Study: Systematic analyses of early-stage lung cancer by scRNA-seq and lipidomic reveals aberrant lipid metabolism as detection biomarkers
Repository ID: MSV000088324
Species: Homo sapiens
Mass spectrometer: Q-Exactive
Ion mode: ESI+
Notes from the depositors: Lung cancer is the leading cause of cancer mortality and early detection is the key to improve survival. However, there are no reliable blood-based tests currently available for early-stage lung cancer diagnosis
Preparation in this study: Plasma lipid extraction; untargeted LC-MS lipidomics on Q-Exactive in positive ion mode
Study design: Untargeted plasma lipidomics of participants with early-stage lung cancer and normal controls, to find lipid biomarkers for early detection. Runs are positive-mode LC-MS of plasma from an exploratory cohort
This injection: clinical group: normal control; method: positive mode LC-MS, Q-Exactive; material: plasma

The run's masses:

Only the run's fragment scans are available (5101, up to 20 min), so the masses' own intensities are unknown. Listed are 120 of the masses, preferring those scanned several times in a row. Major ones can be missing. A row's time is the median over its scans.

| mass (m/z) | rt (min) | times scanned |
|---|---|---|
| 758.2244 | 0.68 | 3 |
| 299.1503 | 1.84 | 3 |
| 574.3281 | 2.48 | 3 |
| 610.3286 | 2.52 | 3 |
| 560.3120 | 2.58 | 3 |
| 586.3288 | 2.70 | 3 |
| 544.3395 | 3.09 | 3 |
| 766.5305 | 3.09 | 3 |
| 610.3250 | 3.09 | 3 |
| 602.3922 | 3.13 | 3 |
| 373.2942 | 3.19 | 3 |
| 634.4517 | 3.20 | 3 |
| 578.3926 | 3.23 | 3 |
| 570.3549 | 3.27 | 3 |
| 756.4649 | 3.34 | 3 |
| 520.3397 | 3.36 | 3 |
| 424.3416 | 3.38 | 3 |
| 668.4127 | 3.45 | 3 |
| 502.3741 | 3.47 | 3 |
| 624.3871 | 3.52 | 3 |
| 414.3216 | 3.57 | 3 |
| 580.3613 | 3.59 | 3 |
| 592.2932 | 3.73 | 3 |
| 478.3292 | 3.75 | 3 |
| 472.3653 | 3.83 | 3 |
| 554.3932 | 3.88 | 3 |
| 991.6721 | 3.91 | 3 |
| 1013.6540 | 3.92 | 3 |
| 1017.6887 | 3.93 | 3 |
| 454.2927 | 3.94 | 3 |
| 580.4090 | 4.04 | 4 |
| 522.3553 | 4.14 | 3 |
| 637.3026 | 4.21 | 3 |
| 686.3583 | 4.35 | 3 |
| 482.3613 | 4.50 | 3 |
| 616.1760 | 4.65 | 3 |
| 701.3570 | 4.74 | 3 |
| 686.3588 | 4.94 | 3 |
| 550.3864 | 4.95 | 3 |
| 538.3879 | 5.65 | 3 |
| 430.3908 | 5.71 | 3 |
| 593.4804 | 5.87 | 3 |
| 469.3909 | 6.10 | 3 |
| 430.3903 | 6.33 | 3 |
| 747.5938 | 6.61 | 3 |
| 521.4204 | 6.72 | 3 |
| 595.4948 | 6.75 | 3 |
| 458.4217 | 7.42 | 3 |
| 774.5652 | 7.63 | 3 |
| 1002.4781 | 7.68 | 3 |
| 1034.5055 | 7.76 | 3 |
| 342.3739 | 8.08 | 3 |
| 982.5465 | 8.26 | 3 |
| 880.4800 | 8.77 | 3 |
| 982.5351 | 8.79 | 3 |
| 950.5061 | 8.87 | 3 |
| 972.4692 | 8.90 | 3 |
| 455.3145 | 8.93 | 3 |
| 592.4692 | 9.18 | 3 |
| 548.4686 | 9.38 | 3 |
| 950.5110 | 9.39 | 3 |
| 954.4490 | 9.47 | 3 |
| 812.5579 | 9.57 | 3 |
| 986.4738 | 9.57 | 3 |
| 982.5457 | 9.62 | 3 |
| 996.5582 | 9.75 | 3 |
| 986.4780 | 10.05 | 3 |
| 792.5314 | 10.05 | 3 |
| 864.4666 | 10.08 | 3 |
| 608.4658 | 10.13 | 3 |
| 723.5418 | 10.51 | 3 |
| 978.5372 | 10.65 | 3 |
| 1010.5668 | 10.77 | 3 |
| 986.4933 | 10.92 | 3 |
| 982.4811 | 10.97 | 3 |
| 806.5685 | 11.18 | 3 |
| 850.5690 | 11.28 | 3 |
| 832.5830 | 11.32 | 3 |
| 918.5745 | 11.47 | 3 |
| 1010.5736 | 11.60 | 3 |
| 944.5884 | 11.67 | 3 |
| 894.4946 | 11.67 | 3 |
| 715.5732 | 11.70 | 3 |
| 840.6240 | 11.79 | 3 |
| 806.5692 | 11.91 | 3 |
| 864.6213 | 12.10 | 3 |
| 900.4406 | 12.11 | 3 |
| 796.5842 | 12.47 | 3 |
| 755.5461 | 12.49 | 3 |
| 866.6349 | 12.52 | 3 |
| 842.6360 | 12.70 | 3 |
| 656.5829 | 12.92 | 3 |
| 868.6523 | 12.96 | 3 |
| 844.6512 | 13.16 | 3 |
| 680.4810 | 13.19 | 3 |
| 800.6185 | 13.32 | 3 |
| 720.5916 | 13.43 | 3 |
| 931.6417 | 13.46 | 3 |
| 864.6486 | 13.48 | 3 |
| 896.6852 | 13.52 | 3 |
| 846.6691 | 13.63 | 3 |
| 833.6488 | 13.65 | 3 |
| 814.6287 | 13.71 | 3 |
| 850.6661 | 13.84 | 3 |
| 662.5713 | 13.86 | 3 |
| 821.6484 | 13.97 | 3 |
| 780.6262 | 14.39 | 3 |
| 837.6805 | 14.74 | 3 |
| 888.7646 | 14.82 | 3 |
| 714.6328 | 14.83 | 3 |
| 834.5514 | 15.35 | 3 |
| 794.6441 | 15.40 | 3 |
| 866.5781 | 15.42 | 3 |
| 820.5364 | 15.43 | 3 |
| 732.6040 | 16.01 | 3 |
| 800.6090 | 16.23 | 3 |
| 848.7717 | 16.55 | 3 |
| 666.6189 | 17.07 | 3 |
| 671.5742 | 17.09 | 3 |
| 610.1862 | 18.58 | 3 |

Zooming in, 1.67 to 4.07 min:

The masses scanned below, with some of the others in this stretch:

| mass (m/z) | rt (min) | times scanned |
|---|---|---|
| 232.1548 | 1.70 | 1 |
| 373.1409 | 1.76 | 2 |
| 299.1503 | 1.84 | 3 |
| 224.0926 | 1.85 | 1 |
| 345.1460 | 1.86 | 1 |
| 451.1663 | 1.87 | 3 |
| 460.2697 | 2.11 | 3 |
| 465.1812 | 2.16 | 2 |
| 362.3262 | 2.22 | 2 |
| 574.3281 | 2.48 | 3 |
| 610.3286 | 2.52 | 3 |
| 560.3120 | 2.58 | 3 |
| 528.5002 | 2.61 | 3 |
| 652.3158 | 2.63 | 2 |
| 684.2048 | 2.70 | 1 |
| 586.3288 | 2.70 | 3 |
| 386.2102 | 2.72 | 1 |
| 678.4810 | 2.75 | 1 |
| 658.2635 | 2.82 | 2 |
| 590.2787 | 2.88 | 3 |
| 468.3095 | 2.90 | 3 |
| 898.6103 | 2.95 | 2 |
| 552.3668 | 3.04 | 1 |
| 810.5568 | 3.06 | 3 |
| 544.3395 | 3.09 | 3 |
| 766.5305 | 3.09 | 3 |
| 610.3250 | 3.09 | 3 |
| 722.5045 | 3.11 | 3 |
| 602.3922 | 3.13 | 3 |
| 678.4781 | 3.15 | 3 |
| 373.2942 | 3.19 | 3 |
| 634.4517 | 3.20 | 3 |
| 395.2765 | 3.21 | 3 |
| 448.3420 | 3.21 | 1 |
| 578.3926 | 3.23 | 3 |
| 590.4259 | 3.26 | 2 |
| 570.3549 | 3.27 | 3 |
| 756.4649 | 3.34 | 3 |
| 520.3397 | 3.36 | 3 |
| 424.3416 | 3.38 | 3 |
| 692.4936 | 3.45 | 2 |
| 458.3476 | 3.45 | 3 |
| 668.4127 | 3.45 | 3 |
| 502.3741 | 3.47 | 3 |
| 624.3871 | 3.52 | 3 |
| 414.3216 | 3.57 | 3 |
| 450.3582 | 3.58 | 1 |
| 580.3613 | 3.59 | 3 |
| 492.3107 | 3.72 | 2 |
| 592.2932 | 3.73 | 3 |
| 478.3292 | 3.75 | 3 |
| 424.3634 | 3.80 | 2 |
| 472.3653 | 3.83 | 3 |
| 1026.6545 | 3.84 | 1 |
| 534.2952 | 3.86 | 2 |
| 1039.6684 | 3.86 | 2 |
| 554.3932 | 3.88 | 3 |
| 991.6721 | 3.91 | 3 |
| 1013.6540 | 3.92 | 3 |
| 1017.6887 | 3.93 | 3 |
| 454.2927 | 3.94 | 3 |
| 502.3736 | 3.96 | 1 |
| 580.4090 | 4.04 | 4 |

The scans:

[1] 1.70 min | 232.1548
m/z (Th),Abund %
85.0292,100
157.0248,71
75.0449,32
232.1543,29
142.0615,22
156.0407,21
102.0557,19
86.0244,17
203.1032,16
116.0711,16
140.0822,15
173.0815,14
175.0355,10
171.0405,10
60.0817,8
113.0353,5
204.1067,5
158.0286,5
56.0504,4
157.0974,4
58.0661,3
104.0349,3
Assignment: Fragments are those of a acylcarnitine. Mass fits CAR 4:0, C11H21NO4, as [M+H]+.
Peaks: m/z 60.0817 C3H10N+ loss of C8H12O4; m/z 75.0449 C3H7O2+ loss of C8H15NO2; m/z 85.0292 C4H5O2+ loss of C7H17NO2; m/z 86.0244 C3H4NO2+ loss of C8H18O2; m/z 102.0557 C4H8NO2+ loss of C7H14O2; m/z 116.0711 C5H10NO2+ loss of C6H12O2; m/z 173.0815 C8H13O4+ loss of C3H9N; m/z 232.1543 C11H22NO4+ precursor

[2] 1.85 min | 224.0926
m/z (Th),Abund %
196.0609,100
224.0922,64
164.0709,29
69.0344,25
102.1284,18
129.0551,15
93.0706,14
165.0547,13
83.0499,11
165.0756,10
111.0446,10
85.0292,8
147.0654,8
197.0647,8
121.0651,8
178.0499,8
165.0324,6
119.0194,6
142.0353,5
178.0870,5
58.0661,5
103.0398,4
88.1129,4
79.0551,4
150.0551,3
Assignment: Ion formula probably C11H14NO4+. Confidence 0.76.
Peaks: m/z 58.0661 C3H8N+ loss of C8H6O4; m/z 69.0344 C4H5O+ loss of C7H9NO3; m/z 83.0499 C5H7O+ loss of C6H7NO3; m/z 85.0292 C4H5O2+ loss of C7H9NO2; m/z 93.0706 C7H9+ loss of C4H5NO4; m/z 103.0398 C4H7O3+ loss of C7H7NO; m/z 111.0446 C6H7O2+ loss of C5H7NO2; m/z 121.0651 C8H9O+ loss of C3H5NO3; m/z 129.0551 C6H9O3+ loss of C5H5NO; m/z 147.0654 C6H11O4+ loss of C5H3N; m/z 164.0709 C9H10NO2+ loss of C2H4O2; m/z 165.0547 C9H9O3+ loss of C2H5NO; m/z 178.0499 C9H8NO3+ loss of C2H6O; m/z 178.0870 C10H12NO2+ loss of CH2O2; m/z 196.0609 C9H10NO4+ loss of C2H4; m/z 224.0922 C11H14NO4+ precursor

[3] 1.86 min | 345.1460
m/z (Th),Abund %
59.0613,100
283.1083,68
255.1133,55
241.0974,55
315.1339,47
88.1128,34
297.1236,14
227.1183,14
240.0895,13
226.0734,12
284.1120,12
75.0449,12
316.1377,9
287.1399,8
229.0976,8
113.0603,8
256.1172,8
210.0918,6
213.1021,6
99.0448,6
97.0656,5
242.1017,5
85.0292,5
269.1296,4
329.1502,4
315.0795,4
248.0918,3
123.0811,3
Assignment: By mass alone: 88.1128 C5H14N+, 75.0449 C3H7O2+, 59.0613 C2H7N2+. Ranked ion formulas (unconfirmed): C18H21N2O5+, score 0.15.

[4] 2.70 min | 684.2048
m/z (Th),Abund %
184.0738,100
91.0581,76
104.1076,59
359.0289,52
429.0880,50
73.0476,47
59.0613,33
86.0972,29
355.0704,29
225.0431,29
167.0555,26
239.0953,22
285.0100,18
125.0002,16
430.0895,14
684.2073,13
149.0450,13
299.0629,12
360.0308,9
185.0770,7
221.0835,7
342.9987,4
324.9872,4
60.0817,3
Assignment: Reads as siloxane background ion. Confidence 0.95.

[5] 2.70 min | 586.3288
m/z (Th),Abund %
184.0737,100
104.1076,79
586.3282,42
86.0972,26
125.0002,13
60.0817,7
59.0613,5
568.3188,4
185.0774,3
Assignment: By mass alone: 104.1076 C5H14NO+, 86.0972 C5H12N+, 60.0817 C3H10N+, 59.0613 C2H7N2+. Commonly read as 104.1076 (choline), though other structures fit. Ranked ion formulas (unconfirmed): C35H44N3O5+, score 0.23.

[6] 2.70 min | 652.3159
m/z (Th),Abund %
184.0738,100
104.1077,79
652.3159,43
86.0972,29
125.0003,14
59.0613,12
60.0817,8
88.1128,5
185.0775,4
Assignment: By mass alone: 104.1077 C5H14NO+, 86.0972 C5H12N+, 60.0817 C3H10N+, 59.0613 C2H7N2+. Commonly read as 104.1077 (choline), though other structures fit.

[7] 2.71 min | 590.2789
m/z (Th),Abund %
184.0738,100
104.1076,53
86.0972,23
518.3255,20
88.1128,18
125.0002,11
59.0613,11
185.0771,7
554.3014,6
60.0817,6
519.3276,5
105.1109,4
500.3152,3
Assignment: Ranked ion formulas (unconfirmed): C32H45KN3O3S+, score 0.56. Top candidate: [M+K]+ of C32H45N3O3S. Under C32H45KN3O3S+: peaks explained: 104.1076 C5H14NO+, 88.1128 C5H14N+, 86.0972 C5H12N+, 60.0817 C3H10N+, 59.0613 C2H7N2+.

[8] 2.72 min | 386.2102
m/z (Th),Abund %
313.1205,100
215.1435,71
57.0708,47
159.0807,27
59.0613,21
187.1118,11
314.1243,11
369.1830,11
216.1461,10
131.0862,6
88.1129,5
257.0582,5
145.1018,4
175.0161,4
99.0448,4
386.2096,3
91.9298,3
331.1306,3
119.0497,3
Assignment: By mass alone: 131.0862 C10H11+, 88.1129 C5H14N+, 59.0613 C2H7N2+, 57.0708 C4H9+. Ranked ion formulas (unconfirmed): C21H28N3O4+, score 0.26.

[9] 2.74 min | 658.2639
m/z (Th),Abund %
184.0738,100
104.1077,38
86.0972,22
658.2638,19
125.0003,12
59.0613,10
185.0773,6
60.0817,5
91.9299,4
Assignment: By mass alone: 104.1077 C5H14NO+, 86.0972 C5H12N+, 59.0613 C2H7N2+. Commonly read as 104.1077 (choline), though other structures fit.

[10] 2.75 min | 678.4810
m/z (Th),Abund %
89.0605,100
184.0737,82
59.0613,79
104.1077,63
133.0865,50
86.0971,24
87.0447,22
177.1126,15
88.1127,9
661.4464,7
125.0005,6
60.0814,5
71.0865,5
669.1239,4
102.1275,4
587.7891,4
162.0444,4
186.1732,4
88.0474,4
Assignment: By mass alone: 104.1077 C5H14NO+, 89.0605 C4H9O2+, 88.1127 C5H14N+, 87.0447 C4H7O2+, 86.0971 C5H12N+, 60.0814 C3H10N+, 59.0613 C2H7N2+. Commonly read as 104.1077 (choline), 89.0605 (polyethylene glycol unit), though other structures fit.

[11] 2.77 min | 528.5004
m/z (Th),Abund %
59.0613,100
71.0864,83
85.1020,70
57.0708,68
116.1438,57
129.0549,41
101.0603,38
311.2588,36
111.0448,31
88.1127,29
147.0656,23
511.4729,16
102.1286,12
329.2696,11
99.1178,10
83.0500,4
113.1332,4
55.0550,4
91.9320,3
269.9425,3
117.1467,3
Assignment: Ion formula C32H66NO4+; adduct and structure open. Confidence 0.95. Class: Fatty Acyls.
Peaks: m/z 55.0550 C4H7+; m/z 57.0708 C4H9+; m/z 71.0864 C5H11+; m/z 83.0500 C5H7O+; m/z 85.1020 C6H13+; m/z 99.1178 C7H15+; m/z 101.0603 C5H9O2+; m/z 111.0448 C6H7O2+; m/z 113.1332 C8H17+; m/z 129.0549 C6H9O3+; m/z 147.0656 C6H11O4+; m/z 329.2696 C19H37O4+ loss of C13H29N; m/z 511.4729 C32H63O4+ loss of NH3

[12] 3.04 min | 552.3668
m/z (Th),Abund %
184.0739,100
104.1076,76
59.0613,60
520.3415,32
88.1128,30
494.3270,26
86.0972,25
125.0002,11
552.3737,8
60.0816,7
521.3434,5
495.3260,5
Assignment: Ion formula C27H55NO8P+; adduct and structure open. Confidence 0.99. Class: Glycerophospholipids.
Peaks: m/z 60.0816 C3H10N+; m/z 86.0972 C5H12N+; m/z 88.1128 C5H14N+; m/z 104.1076 C5H14NO+; m/z 125.0002 C2H6O4P+; m/z 494.3270 C24H49NO7P+ loss of C3H6O; m/z 520.3415 C26H51NO7P+ loss of CH4O; m/z 552.3737 C27H55NO8P+ precursor

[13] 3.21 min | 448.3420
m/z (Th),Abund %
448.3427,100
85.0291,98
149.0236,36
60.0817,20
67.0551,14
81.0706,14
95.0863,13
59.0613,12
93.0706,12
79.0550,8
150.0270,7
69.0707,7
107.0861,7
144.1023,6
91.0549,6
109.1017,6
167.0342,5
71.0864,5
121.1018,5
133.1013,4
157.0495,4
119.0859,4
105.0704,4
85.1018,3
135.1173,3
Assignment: Ion formula C27H46NO4+; adduct and structure open. Confidence 1.00. Class: Fatty Acyls.
Peaks: m/z 60.0817 C3H10N+; m/z 67.0551 C5H7+; m/z 69.0707 C5H9+; m/z 71.0864 C5H11+; m/z 79.0550 C6H7+; m/z 81.0706 C6H9+; m/z 85.0291 C4H5O2+; m/z 91.0549 C7H7+; m/z 93.0706 C7H9+; m/z 95.0863 C7H11+; m/z 107.0861 C8H11+; m/z 109.1017 C8H13+; m/z 121.1018 C9H13+; m/z 133.1013 C10H13+; m/z 144.1023 C7H14NO2+; m/z 149.0236 C8H5O3+; m/z 157.0495 C7H9O4+; m/z 167.0342 C8H7O4+; m/z 448.3427 C27H46NO4+ precursor

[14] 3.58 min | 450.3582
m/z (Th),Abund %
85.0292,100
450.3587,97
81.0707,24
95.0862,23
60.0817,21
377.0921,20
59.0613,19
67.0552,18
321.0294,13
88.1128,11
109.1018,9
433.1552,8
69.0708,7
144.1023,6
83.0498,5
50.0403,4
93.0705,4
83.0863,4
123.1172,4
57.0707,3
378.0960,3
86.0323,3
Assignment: Lipid: CAR 20:3 (C27H47NO4, [M+H]+).
Peaks: m/z 60.0817 C3H10N+; m/z 67.0552 C5H7+; m/z 69.0708 C5H9+; m/z 81.0707 C6H9+; m/z 83.0498 C5H7O+; m/z 85.0292 C4H5O2+; m/z 88.1128 C5H14N+; m/z 93.0705 C7H9+; m/z 95.0862 C7H11+; m/z 109.1018 C8H13+; m/z 144.1023 C7H14NO2+; m/z 450.3587 C27H48NO4+ precursor

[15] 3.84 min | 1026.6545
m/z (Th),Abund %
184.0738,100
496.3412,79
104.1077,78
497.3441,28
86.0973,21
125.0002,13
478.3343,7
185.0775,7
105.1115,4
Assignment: By mass alone: 104.1077 C5H14NO+, 86.0973 C5H12N+. Commonly read as 104.1077 (choline), though other structures fit.

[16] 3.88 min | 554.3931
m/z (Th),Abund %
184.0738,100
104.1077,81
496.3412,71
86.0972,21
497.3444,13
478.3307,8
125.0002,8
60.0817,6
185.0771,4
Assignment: Ion C26H57N3O7P+, likely [M+NH4]+ of C26H53N2O7P; structure open. Confidence 0.72.
Peaks: m/z 60.0817 C3H10N+; m/z 86.0972 C5H12N+; m/z 104.1077 C5H14NO+; m/z 478.3307 C24H49NO6P+ loss of C2H8N2O; m/z 496.3412 C24H51NO7P+ loss of C2H6N2

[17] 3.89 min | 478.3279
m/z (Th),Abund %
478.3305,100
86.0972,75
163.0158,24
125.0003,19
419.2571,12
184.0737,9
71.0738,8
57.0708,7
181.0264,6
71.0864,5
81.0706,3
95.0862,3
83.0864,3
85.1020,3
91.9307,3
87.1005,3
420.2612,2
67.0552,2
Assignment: Probably LPC 16:0, C24H50NO7P, as [M+H-H2O]+. Confidence 0.82.
Peaks: m/z 57.0708 C4H9+; m/z 71.0864 C5H11+; m/z 81.0706 C6H9+; m/z 86.0972 C5H12N+; m/z 95.0862 C7H11+; m/z 125.0003 C2H6O4P+; m/z 163.0158 C5H8O4P+; m/z 181.0264 C5H10O5P+; m/z 419.2571 C21H40O6P+ loss of C3H9N; m/z 478.3305 C24H49NO6P+ precursor

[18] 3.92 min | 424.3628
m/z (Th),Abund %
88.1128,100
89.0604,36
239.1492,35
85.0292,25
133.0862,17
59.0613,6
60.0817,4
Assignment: Ion formula probably C22H50NO6+. Confidence 0.86. Class: Organooxygen compounds.
Peaks: m/z 85.0292 C4H5O2+; m/z 239.1492 C10H23O6+ loss of C12H27N

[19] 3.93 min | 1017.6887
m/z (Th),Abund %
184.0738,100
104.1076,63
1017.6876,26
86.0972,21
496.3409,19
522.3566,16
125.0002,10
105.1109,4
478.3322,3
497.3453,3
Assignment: By mass alone: 104.1076 C5H14NO+, 86.0972 C5H12N+. Commonly read as 104.1076 (choline), though other structures fit.

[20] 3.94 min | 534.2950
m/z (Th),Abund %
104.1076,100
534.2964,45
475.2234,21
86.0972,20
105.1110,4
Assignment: Probably LPC 16:0, C24H50NO7P, as [M+K]+. Confidence 0.83.
Peaks: m/z 86.0972 C5H12N+; m/z 104.1076 C5H14NO+; m/z 475.2234 C21H41KO7P+ loss of C3H9N; m/z 534.2964 C24H50KNO7P+ precursor

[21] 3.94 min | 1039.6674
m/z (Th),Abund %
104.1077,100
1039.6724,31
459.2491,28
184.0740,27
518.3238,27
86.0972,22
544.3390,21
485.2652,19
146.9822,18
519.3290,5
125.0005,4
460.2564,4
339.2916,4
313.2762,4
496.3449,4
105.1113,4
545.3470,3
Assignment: Probably LPC 18:2, C26H50NO7P, as [2M+H]+. This ion alone may not settle the call. Confidence 0.70.
Peaks: m/z 86.0972 C5H12N+; m/z 104.1077 C5H14NO+; m/z 125.0005 C2H6O4P+; m/z 1039.6724 C52H101N2O14P2+ precursor

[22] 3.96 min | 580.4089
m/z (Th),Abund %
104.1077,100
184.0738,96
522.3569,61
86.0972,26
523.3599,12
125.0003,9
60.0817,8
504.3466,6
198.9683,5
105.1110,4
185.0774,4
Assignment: Ion formula probably C28H59N3O7P+. Confidence 0.74. Class: Glycerophospholipids.
Peaks: m/z 60.0817 C3H10N+; m/z 86.0972 C5H12N+; m/z 104.1077 C5H14NO+; m/z 125.0003 C2H6O4P+; m/z 504.3466 C26H51NO6P+ loss of C2H8N2O; m/z 522.3569 C26H53NO7P+ loss of C2H6N2

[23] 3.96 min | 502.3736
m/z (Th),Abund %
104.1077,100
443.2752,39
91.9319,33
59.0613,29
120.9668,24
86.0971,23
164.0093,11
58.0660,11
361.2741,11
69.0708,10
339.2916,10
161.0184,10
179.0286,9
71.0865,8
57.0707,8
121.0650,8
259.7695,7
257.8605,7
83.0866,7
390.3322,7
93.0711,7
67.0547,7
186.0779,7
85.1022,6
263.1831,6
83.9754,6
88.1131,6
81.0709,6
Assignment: Ion formula probably C27H52NO7+. A better scan would help confirm this. Confidence 0.72.
Peaks: m/z 57.0707 C4H9+; m/z 67.0547 C5H7+; m/z 69.0708 C5H9+; m/z 71.0865 C5H11+; m/z 81.0709 C6H9+; m/z 83.0866 C6H11+; m/z 85.1022 C6H13+; m/z 93.0711 C7H9+; m/z 121.0650 C8H9O+; m/z 186.0779 C8H12NO4+; m/z 263.1831 C20H23+; m/z 339.2916 C21H39O3+ loss of C6H13NO4

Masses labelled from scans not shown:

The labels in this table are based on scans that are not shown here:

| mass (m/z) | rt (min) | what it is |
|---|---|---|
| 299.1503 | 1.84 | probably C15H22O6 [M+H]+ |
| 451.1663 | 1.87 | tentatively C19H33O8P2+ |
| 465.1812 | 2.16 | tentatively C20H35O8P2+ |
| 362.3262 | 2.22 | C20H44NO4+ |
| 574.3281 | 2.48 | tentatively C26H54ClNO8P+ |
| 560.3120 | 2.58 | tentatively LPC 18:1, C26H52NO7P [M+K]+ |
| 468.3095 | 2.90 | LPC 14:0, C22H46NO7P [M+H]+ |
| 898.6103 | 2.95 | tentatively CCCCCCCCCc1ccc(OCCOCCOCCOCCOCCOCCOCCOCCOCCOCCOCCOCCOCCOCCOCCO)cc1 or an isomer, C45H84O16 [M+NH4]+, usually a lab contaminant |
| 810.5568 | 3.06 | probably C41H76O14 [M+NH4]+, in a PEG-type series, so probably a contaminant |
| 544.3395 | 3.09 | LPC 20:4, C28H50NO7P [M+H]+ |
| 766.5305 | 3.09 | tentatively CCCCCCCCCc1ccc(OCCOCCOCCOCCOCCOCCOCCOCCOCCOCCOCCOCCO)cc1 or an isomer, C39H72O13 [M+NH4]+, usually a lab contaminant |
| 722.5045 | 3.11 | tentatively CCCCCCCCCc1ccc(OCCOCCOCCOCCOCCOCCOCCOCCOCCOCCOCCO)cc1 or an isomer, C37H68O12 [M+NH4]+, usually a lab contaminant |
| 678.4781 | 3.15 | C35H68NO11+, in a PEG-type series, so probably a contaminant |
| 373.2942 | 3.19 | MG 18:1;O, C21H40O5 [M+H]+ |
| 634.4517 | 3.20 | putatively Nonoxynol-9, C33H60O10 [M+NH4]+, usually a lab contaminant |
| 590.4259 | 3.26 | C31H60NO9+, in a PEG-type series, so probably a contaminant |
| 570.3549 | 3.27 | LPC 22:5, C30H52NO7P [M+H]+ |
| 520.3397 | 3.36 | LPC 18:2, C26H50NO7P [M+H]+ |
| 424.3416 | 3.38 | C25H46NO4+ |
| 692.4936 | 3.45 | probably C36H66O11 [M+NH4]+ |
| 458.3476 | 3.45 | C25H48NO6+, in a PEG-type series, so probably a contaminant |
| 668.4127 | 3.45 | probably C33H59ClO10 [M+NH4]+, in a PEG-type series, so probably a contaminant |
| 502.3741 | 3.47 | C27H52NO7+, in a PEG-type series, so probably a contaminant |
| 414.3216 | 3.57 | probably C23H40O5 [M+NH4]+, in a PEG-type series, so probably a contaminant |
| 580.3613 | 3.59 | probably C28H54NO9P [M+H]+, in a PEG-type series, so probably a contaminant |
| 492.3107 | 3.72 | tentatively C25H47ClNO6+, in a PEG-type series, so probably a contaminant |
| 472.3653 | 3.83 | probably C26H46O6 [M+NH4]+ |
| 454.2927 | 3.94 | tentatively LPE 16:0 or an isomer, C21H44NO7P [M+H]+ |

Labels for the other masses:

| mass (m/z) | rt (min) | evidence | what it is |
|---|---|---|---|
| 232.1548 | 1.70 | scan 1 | CAR 4:0, C11H21NO4 [M+H]+ |
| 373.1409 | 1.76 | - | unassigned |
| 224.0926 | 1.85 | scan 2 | tentatively C11H14NO4+ |
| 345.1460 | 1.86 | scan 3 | unassigned |
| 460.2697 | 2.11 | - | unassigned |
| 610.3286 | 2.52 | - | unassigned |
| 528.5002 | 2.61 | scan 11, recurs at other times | C32H66NO4+ (perhaps background, or a peak's tail) |
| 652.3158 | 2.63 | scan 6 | unassigned |
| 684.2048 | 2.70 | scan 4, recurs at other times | probably a siloxane background ion (perhaps background, or a peak's tail) |
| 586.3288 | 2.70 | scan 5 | unassigned |
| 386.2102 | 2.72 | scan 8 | unassigned |
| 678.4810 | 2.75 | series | probably a PEG-type polymer or detergent, in a series with steps of C2H4O |
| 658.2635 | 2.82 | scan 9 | unassigned |
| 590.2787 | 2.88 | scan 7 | unassigned |
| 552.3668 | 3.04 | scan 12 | C27H55NO8P+ |
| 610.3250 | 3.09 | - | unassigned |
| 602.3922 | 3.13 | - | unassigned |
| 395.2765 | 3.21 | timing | probably [M+Na]+ of the molecule that gives 373.2942 (MG 18:1;O) |
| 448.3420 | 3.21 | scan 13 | C27H46NO4+ |
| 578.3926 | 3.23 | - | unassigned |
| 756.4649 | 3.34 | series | probably a PEG-type polymer or detergent, in a series with steps of C2H4O |
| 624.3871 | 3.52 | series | probably a PEG-type polymer or detergent, in a series with steps of C2H4O |
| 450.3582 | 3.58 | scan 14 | CAR 20:3, C27H47NO4 [M+H]+ |
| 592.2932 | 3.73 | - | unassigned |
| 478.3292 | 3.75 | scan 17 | likely LPC 16:0, C24H50NO7P [M+H-H2O]+ |
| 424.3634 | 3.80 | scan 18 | tentatively C22H50NO6+ |
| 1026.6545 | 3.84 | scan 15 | unassigned |
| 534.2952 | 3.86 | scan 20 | likely LPC 16:0, C24H50NO7P [M+K]+ |
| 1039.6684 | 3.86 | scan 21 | likely LPC 18:2, C26H50NO7P [2M+H]+ |
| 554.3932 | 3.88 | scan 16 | probably C26H53N2O7P [M+NH4]+ |
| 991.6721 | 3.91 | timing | probably [2M+H]+ of the molecule that gives 534.2952 (likely LPC 16:0) |
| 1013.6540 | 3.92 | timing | probably [2M+Na]+ of the molecule that gives 534.2952 (likely LPC 16:0) |
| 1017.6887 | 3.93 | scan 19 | unassigned |
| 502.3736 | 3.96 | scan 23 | tentatively C27H52NO7+ |
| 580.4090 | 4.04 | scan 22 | tentatively C28H59N3O7P+ |

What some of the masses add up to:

- At 3.19 min, 2 masses probably come from one molecule, MG 18:1;O (C21H40O5): 373.2942 [M+H]+ and 395.2765 [M+Na]+.
- At 3.86 min, 3 masses probably come from one molecule, likely LPC 16:0 (C24H50NO7P): 534.2952 [M+K]+, 991.6721 [2M+H]+ and 1013.6540 [2M+Na]+.